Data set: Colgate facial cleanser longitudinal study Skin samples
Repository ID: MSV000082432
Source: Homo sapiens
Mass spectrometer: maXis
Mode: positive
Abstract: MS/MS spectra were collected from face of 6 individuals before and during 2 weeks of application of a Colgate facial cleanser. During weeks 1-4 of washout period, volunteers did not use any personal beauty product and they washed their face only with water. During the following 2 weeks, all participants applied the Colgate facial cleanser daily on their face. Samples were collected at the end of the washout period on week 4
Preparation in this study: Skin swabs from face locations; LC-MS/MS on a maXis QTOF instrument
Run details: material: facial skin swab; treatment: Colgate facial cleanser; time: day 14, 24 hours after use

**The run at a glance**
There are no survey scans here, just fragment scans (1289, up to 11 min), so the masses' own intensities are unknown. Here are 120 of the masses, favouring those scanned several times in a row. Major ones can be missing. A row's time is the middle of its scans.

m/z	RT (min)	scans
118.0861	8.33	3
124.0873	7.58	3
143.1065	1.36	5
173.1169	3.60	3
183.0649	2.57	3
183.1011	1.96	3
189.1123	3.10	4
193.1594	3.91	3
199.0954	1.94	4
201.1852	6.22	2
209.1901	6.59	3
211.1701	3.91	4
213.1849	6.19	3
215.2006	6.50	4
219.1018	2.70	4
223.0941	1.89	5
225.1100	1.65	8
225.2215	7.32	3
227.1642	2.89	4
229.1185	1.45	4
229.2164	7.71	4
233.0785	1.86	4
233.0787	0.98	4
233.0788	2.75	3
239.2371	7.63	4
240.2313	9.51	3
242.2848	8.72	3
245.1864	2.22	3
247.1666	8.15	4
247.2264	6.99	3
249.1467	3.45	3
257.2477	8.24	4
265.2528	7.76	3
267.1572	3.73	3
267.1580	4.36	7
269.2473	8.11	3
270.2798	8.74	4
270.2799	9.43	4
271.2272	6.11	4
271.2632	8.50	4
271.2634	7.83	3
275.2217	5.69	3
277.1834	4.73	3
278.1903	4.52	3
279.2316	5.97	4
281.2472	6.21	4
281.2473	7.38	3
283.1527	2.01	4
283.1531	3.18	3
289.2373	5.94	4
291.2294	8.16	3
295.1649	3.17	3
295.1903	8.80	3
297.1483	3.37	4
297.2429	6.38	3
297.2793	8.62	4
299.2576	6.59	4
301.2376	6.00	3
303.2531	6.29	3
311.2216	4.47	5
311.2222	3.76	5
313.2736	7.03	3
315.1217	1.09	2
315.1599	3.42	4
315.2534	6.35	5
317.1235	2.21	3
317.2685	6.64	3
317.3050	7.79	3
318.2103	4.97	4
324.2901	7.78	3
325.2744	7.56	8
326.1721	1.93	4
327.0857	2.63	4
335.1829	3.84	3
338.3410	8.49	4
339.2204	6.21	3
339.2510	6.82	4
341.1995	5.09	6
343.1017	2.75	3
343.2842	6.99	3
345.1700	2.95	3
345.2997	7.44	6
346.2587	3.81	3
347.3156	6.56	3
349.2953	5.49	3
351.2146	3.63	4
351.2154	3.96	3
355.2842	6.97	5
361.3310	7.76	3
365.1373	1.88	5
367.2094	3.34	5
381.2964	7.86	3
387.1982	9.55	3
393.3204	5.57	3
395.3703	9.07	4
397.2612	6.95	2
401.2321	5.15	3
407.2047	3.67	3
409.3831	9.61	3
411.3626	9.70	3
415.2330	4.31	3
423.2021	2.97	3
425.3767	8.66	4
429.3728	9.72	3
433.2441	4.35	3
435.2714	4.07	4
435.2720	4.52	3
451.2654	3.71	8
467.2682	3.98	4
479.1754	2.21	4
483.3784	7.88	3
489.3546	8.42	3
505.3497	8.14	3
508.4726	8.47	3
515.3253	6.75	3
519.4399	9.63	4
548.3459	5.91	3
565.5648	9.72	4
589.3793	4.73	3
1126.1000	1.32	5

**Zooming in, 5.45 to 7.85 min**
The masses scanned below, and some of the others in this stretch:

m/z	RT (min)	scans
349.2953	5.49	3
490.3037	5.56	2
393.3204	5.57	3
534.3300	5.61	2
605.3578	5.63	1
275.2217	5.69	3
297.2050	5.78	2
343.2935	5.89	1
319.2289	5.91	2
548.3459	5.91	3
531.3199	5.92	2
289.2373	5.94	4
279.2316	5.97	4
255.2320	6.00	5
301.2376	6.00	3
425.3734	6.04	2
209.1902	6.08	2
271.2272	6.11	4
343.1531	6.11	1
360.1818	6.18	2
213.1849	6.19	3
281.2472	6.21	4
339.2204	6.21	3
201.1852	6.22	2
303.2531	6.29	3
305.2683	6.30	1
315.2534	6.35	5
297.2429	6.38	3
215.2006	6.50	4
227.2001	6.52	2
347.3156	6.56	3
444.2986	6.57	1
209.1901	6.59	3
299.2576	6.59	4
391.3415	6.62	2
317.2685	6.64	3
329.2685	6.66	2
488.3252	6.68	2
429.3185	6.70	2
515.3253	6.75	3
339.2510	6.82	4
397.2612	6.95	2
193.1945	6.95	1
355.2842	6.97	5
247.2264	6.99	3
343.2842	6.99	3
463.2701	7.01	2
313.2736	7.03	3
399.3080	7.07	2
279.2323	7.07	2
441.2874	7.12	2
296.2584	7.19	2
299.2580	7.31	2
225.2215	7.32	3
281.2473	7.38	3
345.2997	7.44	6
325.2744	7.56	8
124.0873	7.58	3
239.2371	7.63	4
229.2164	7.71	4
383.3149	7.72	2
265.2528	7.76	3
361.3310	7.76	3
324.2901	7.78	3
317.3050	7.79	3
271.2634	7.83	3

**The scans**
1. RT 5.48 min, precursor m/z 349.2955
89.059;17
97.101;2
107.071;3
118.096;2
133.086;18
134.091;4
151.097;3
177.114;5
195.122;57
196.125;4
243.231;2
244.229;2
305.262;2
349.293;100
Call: C19H41O5+; most likely C19H40O5 as [M+H]+. No structure assigned. Class: Organooxygen compounds.
Annotated peaks: 97.101 C7H13+; 107.071 C4H11O3+; 151.097 C6H15O4+; 195.122 C8H19O5+
Structure candidates for C19H40O5 [M+H]+, most likely first: 2-[2-[2-(2-undecoxyethoxy)ethoxy]ethoxy]ethanol, CCCCCCCCCCCOCCOCCOCCOCCO, p=0.07; 2-[2-[2-(2-undecan-2-yloxyethoxy)ethoxy]ethoxy]ethanol, CCCCCCCCCC(C)OCCOCCOCCOCCO, p=0.06; something else, p=0.87

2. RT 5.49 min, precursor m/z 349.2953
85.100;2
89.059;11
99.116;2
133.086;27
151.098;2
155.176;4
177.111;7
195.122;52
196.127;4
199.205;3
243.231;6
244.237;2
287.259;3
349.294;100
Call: C19H41O5+; most likely C19H40O5 as [M+H]+. No structure assigned. Class: Organooxygen compounds.
Annotated peaks: 85.100 C6H13+; 99.116 C7H15+; 195.122 C8H19O5+; 199.205 C13H27O+; 243.231 C15H31O2+; 287.259 C17H35O3+; 349.294 precursor
Structure candidates for C19H40O5 [M+H]+, most likely first: 2-[2-[2-(2-undecoxyethoxy)ethoxy]ethoxy]ethanol, CCCCCCCCCCCOCCOCCOCCOCCO, p=0.07; 2-[2-[2-(2-undecan-2-yloxyethoxy)ethoxy]ethoxy]ethanol, CCCCCCCCCC(C)OCCOCCOCCOCCO, p=0.06; something else, p=0.87

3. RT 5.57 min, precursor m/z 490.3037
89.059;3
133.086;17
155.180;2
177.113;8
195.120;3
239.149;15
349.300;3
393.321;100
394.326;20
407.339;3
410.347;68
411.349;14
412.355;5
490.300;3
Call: C21H48NO9S+; most likely C21H44O9S as [M+NH4]+. No structure assigned. Class: Organic sulfuric acids and derivatives.
Annotated peaks: 133.086 C6H13O3+; 177.113 C8H17O4+; 239.149 C10H23O6+; 393.321 C21H45O6+; 490.300 precursor
Structure candidates for C21H44O9S [M+NH4]+, most likely first: CCCCCCCCCCCOCCOCCOCCOCCOCCOS(=O)(=O)O (in silico), p=0.17; something else, p=0.83

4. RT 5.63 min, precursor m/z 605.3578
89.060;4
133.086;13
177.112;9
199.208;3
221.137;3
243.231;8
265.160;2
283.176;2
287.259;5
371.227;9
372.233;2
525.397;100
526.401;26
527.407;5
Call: C27H57O12S+; most likely C27H56O12S as [M+H]+. No structure assigned. Class: Organic sulfuric acids and derivatives.
Annotated peaks: 133.086 C6H13O3+; 177.112 C8H17O4+; 243.231 C15H31O2+; 287.259 C17H35O3+; 371.227 C16H35O9+; 525.397 C27H57O9+
Structure candidates for C27H56O12S [M+H]+, most likely first: CCCCCCCCCCCOCCOCCOCCOCCOCCOCCOCCOCCOS(=O)(=O)O (in silico), p=0.22; something else, p=0.78

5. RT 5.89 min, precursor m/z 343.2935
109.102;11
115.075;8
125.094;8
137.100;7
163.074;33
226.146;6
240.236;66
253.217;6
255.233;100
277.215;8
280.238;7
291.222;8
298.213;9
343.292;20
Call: Tentative composition C19H39N2O3+.
Annotated peaks: 109.102 C8H13+; 115.075 C6H11O2+; 163.074 C10H11O2+; 253.217 C16H29O2+; 255.233 C16H31O2+; 343.292 precursor

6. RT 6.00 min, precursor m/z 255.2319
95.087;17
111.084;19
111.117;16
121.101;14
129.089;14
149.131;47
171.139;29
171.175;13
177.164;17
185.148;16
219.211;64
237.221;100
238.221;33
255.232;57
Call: The ion is C16H31O2+.
Annotated peaks: 111.117 C8H15+; 121.101 C9H13+; 171.139 C10H19O2+; 171.175 C11H23O+; 177.164 C13H21+; 219.211 C16H27+; 237.221 C16H29O+; 255.232 precursor

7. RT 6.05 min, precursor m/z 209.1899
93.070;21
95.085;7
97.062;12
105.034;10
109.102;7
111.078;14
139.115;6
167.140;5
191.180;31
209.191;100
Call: The ion is C14H25O+. May be an in-source fragment.
Annotated peaks: 93.070 C7H9+; 95.085 C7H11+; 109.102 C8H13+; 191.180 C14H23+; 209.191 precursor

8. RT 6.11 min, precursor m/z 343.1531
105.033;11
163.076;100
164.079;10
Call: Tentatively Di(propylene glycol) dibenzoate, CC(COCC(C)OC(=O)c1ccccc1)OC(=O)c1ccccc1 (C20H22O5, [M+H]+). Class: Benzene and substituted derivatives.
Annotated peaks: 105.033 C7H5O+; 163.076 C10H11O2+
Structure candidates for C20H22O5 [M+H]+, most likely first: Di(propylene glycol) dibenzoate, CC(COCC(C)OC(=O)c1ccccc1)OC(=O)c1ccccc1, p=0.61; 2-(2-benzoyloxypropoxy)propyl benzoate, CC(COC(=O)c1ccccc1)OCC(C)OC(=O)c1ccccc1, p=0.11; 3-(3-benzoyloxypropoxy)propyl benzoate, O=C(OCCCOCCCOC(=O)c1ccccc1)c1ccccc1, p=0.10; 2-(1-benzoyloxypropan-2-yloxy)propyl benzoate, CC(COC(=O)c1ccccc1)OC(C)COC(=O)c1ccccc1, p=0.09; something else, p=0.09

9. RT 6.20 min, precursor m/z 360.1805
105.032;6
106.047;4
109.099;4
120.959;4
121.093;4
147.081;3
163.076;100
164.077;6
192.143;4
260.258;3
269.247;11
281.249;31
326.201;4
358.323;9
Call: Elutes with scan 8, and together they fit one molecule, C20H22O5, as [M+H]+ there and [M+NH4]+ here. So this ion is probably C20H26NO5+.
Annotated peaks: 105.032 C7H5O+; 163.076 C10H11O2+

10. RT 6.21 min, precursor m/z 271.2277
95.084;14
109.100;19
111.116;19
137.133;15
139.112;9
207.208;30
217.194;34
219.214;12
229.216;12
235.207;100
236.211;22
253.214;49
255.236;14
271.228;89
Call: The ion is C16H31O3+.
Annotated peaks: 95.084 C7H11+; 109.100 C8H13+; 111.116 C8H15+; 137.133 C10H17+; 139.112 C9H15O+; 217.194 C16H25+; 229.216 C14H29O2+; 235.207 C16H27O+; 253.214 C16H29O2+; 271.228 precursor

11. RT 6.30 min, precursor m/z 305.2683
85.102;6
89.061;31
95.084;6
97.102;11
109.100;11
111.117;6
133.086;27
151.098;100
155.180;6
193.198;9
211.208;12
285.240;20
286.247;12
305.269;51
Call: C17H37O4+; most likely C17H36O4 as [M+H]+. No structure assigned. Class: Organooxygen compounds.
Annotated peaks: 85.102 C6H13+; 97.102 C7H13+; 109.100 C8H13+; 111.117 C8H15+; 151.098 C6H15O4+; 155.180 C11H23+; 305.269 precursor

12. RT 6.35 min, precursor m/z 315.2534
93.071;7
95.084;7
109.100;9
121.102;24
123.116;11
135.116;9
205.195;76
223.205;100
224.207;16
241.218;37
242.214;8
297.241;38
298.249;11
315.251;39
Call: C18H35O4+; most likely C18H34O4 as [M+H]+. No structure assigned. Class: Glycerolipids.
Annotated peaks: 109.100 C8H13+; 121.102 C9H13+; 123.116 C9H15+; 135.116 C10H15+; 205.195 C15H25+; 223.205 C15H27O+; 241.218 C15H29O2+; 297.241 C18H33O3+; 315.251 precursor

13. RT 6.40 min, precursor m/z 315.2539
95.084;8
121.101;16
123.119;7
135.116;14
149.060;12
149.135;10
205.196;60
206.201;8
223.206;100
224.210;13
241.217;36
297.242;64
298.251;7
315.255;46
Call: C18H35O4+; most likely C18H34O4 as [M+H]+. No structure assigned. Class: Glycerolipids.
Annotated peaks: 95.084 C7H11+; 121.101 C9H13+; 135.116 C10H15+; 205.196 C15H25+; 223.206 C15H27O+; 241.217 C15H29O2+; 297.242 C18H33O3+; 315.255 precursor

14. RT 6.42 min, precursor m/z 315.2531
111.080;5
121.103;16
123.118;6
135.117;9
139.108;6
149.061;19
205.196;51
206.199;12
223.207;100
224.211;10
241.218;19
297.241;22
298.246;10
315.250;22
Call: C18H35O4+; most likely C18H34O4 as [M+H]+. No structure assigned. Class: Glycerolipids.
Annotated peaks: 111.080 C7H11O+; 135.117 C10H15+; 205.196 C15H25+; 223.207 C15H27O+; 297.241 C18H33O3+; 315.250 precursor

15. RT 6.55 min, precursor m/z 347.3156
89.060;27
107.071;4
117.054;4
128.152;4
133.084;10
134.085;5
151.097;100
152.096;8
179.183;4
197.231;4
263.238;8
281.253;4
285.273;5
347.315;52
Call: C20H43O4+; most likely C20H42O4 as [M+H]+. No structure assigned. Class: Organooxygen compounds.
Annotated peaks: 107.071 C4H11O3+; 117.054 C5H9O3+; 151.097 C6H15O4+; 263.238 C18H31O+; 347.315 precursor
Structure candidates for C20H42O4 [M+H]+, most likely first: 2-[2-(2-tetradecoxyethoxy)ethoxy]ethanol, CCCCCCCCCCCCCCOCCOCCOCCO, p=0.44; 2-[2-(2-tetradecan-7-yloxyethoxy)ethoxy]ethanol, CCCCCCCC(CCCCCC)OCCOCCOCCO, p=0.04; 2-[2-(2-tetradecan-5-yloxyethoxy)ethoxy]ethanol, CCCCCCCCCC(CCCC)OCCOCCOCCO, p=0.04; something else, p=0.48

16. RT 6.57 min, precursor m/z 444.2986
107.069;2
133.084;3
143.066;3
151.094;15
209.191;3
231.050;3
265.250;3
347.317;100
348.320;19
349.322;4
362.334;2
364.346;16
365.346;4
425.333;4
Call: C20H46NO7S+; most likely C20H42O7S as [M+NH4]+. No structure assigned. Class: Organic sulfuric acids and derivatives.
Annotated peaks: 347.317 C20H43O4+
Structure candidates for C20H42O7S [M+NH4]+, most likely first: 2-[2-(2-tetradecoxyethoxy)ethoxy]ethyl hydrogen sulfate, CCCCCCCCCCCCCCOCCOCCOCCOS(=O)(=O)O, p=0.50; something else, p=0.50

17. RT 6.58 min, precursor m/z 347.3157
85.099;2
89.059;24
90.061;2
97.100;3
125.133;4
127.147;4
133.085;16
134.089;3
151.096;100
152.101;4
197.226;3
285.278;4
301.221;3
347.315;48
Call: The ion is C20H43O4+. Class: Organooxygen compounds.
Annotated peaks: 127.147 C9H19+; 151.096 C6H15O4+; 285.278 C18H37O2+; 347.315 precursor

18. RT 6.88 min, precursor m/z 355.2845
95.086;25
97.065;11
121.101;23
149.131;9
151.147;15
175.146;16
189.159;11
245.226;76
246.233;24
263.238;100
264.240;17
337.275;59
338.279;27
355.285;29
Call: [M+H]+ of C21H38O4. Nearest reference: MG 18:2; the fit is partial. The chain is known only by its carbons and double bonds. Compound class: monoacylglycerol.
Annotated peaks: 95.086 C7H11+; 97.065 C6H9O+; 121.101 C9H13+; 151.147 C11H19+; 245.226 C18H29+; 263.238 C18H31O+; 337.275 C21H37O3+; 355.285 precursor

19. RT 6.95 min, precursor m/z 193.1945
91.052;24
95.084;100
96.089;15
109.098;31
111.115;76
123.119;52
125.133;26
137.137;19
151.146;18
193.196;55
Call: The ion is C14H25+. Some main peaks are unassigned, so the spectrum may be mixed.

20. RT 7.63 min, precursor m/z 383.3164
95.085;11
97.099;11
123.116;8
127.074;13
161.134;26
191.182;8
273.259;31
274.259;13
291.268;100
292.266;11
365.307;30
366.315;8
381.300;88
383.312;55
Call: Tentative composition C23H43O4+.
Annotated peaks: 95.085 C7H11+; 123.116 C9H15+; 127.074 C7H11O2+; 273.259 C20H33+; 291.268 C20H35O+; 365.307 C23H41O3+; 383.312 precursor

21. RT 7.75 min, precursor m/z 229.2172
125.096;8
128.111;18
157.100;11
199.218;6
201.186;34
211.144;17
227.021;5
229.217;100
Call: The ion is C14H29O2+. This scan alone may not settle the call.

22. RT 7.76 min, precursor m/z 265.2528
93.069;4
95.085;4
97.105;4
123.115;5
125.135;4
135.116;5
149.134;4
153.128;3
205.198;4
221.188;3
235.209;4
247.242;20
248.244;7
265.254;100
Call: Probably FA 18:1, C18H34O2, as [M+H-H2O]+.

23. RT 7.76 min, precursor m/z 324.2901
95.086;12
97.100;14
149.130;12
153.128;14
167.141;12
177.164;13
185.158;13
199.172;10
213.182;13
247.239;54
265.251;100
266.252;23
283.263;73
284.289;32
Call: The ion is C20H38NO2+. This scan alone may not settle the call.
Annotated peaks: 95.086 C7H11+; 97.100 C7H13+; 153.128 C10H17O+; 177.164 C13H21+; 265.251 C18H33O+; 283.263 C18H35O2+

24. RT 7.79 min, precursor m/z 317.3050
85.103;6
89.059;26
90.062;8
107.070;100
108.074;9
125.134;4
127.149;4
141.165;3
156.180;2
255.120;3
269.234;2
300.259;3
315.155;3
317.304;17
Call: Tentative composition C19H41O3+. This scan alone may not settle the call.
Annotated peaks: 107.070 C4H11O3+; 127.149 C9H19+; 317.304 precursor
Structure candidates for C19H40O3 [M+H]+, most likely first: 2-methoxy-3-pentadecoxypropan-1-ol, CCCCCCCCCCCCCCCOCC(CO)OC, p=0.12; 2-(2-pentadecoxyethoxy)ethanol, CCCCCCCCCCCCCCCOCCOCCO, p=0.06; 3-(7-butylundecoxy)-2-methoxypropan-1-ol, CCCCC(CCCC)CCCCCCOCC(CO)OC, p=0.04; something else, p=0.78

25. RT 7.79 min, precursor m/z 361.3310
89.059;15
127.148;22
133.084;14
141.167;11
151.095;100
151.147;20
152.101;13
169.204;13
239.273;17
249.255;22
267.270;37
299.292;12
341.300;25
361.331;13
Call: C21H45O4+; most likely C21H44O4 as [M+H]+. No structure assigned. Class: Organooxygen compounds.
Annotated peaks: 127.148 C9H19+; 151.095 C6H15O4+; 151.147 C11H19+; 239.273 C17H35+; 267.270 C18H35O+; 299.292 C19H39O2+; 361.331 precursor
Structure candidates for C21H44O4 [M+H]+, most likely first: 2-[2-(2-pentadecoxyethoxy)ethoxy]ethanol, CCCCCCCCCCCCCCCOCCOCCOCCO, p=0.44; 2-[2-[2-(2-methyltetradecan-3-yloxy)ethoxy]ethoxy]ethanol, CCCCCCCCCCCC(OCCOCCOCCO)C(C)C, p=0.05; 1-[2-[2-(2-heptoxyethoxy)ethoxy]ethoxy]octane, CCCCCCCCOCCOCCOCCOCCCCCCC, p=0.04; something else, p=0.47

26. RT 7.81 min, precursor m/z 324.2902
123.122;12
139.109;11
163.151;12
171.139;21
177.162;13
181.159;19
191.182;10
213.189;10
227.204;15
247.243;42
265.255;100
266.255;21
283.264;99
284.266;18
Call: The ion is C20H38NO2+. This scan alone may not settle the call. Some main peaks are unassigned, so the spectrum may be mixed.

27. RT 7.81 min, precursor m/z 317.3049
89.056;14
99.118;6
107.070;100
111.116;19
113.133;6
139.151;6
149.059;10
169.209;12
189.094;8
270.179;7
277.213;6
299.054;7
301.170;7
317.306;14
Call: Tentative composition C19H41O3+.
Annotated peaks: 99.118 C7H15+; 107.070 C4H11O3+; 111.116 C8H15+; 113.133 C8H17+; 317.306 precursor
Structure candidates for C19H40O3 [M+H]+, most likely first: 2-methoxy-3-pentadecoxypropan-1-ol, CCCCCCCCCCCCCCCOCC(CO)OC, p=0.07; 2-(2-pentadecoxyethoxy)ethanol, CCCCCCCCCCCCCCCOCCOCCO, p=0.03; something else, p=0.90

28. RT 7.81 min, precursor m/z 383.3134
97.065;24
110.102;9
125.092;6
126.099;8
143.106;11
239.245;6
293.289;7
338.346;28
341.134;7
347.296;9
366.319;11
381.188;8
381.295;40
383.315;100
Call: Comes out with scan 25, and together they fit one molecule, C21H44O4, as [M+H]+ there and [M+Na]+ here. Going by this scan only: Tentative composition C23H43O4+. This scan alone may not settle the call.

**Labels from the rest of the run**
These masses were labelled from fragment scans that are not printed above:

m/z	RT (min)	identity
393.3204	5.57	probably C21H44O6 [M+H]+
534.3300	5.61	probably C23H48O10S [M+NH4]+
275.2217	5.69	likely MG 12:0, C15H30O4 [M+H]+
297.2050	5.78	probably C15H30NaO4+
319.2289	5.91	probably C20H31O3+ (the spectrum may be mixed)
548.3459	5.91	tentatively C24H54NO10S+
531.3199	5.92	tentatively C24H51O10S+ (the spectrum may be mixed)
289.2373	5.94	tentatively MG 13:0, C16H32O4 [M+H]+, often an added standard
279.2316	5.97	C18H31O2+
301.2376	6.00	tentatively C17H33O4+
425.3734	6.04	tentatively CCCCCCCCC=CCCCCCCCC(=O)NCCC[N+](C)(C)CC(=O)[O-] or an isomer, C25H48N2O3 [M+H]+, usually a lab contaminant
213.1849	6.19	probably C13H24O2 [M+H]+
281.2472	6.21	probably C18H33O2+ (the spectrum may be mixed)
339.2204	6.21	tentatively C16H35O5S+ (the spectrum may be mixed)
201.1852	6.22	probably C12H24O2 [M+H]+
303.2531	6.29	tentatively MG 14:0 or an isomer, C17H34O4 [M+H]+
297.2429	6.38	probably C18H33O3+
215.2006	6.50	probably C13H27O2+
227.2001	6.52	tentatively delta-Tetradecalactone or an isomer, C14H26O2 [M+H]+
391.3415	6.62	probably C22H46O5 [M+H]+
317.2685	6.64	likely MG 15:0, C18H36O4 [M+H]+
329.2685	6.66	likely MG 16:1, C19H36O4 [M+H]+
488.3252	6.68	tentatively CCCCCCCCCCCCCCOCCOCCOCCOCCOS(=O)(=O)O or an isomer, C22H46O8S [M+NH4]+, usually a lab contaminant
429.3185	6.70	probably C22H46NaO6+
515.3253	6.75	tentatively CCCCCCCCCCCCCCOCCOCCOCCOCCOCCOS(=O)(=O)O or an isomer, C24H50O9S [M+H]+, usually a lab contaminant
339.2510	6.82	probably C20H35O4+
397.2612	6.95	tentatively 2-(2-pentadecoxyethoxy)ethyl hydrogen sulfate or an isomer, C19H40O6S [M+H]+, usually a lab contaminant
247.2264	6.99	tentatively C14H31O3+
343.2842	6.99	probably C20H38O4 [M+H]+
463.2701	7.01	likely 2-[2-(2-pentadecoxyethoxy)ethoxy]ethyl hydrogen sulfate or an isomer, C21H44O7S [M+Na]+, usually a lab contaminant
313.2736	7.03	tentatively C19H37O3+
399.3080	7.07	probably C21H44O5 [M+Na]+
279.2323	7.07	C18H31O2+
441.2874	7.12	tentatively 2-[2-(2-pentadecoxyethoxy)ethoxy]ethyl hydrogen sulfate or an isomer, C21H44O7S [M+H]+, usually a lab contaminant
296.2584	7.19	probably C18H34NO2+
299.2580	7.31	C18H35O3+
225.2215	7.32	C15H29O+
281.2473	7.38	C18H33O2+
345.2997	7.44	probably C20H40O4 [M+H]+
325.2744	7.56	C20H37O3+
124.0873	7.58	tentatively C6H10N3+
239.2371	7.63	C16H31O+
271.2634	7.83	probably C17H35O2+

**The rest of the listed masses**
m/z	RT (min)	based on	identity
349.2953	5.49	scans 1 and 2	probably C19H40O5 [M+H]+
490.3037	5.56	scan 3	probably C21H44O9S [M+NH4]+
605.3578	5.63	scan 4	probably C27H56O12S [M+H]+
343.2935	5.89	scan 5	tentatively C19H39N2O3+
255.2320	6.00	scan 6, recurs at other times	C16H31O2+ (perhaps background, or a peak's tail)
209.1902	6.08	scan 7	C14H25O+
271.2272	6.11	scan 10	C16H31O3+
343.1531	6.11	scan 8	tentatively Di(propylene glycol) dibenzoate, C20H22O5 [M+H]+, usually a lab contaminant
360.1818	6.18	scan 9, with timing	probably [M+NH4]+ of the molecule that gives 343.1531 (tentatively Di(propylene glycol) dibenzoate), usually a lab contaminant
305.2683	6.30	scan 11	probably C17H36O4 [M+H]+
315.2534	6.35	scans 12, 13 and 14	probably C18H34O4 [M+H]+
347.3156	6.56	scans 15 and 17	probably C20H42O4 [M+H]+
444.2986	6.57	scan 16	probably C20H42O7S [M+NH4]+
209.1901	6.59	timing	probably [M+H-H2O]+ of the molecule that gives 227.2001 (tentatively delta-Tetradecalactone or an isomer)
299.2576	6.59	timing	probably [M+H-H2O]+ of the molecule that gives 317.2685 (likely MG 15:0)
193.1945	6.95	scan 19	probably C14H25+ (the spectrum may be mixed)
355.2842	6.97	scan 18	tentatively MG 18:2 or an isomer, C21H38O4 [M+H]+
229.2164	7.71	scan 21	probably C14H29O2+
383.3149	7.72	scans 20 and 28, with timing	tentatively C23H43O4+, though it may just be [M+Na]+ of the molecule that gives 361.3310 (C21H44O4)
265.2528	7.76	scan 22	likely FA 18:1, C18H34O2 [M+H-H2O]+
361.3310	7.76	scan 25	probably C21H44O4 [M+H]+
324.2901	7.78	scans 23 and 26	probably C20H38NO2+
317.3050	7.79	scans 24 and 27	tentatively C19H41O3+

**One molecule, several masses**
- At 6.11 min, 2 masses probably come from one molecule, tentatively Di(propylene glycol) dibenzoate (C20H22O5), usually a lab contaminant: 343.1531 [M+H]+ and 360.1818 [M+NH4]+.
- At 6.52 min, 2 masses probably come from one molecule, tentatively delta-Tetradecalactone or an isomer (C14H26O2): 227.2001 [M+H]+ and 209.1901 [M+H-H2O]+.
- At 6.64 min, 2 masses probably come from one molecule, likely MG 15:0 (C18H36O4): 317.2685 [M+H]+ and 299.2576 [M+H-H2O]+.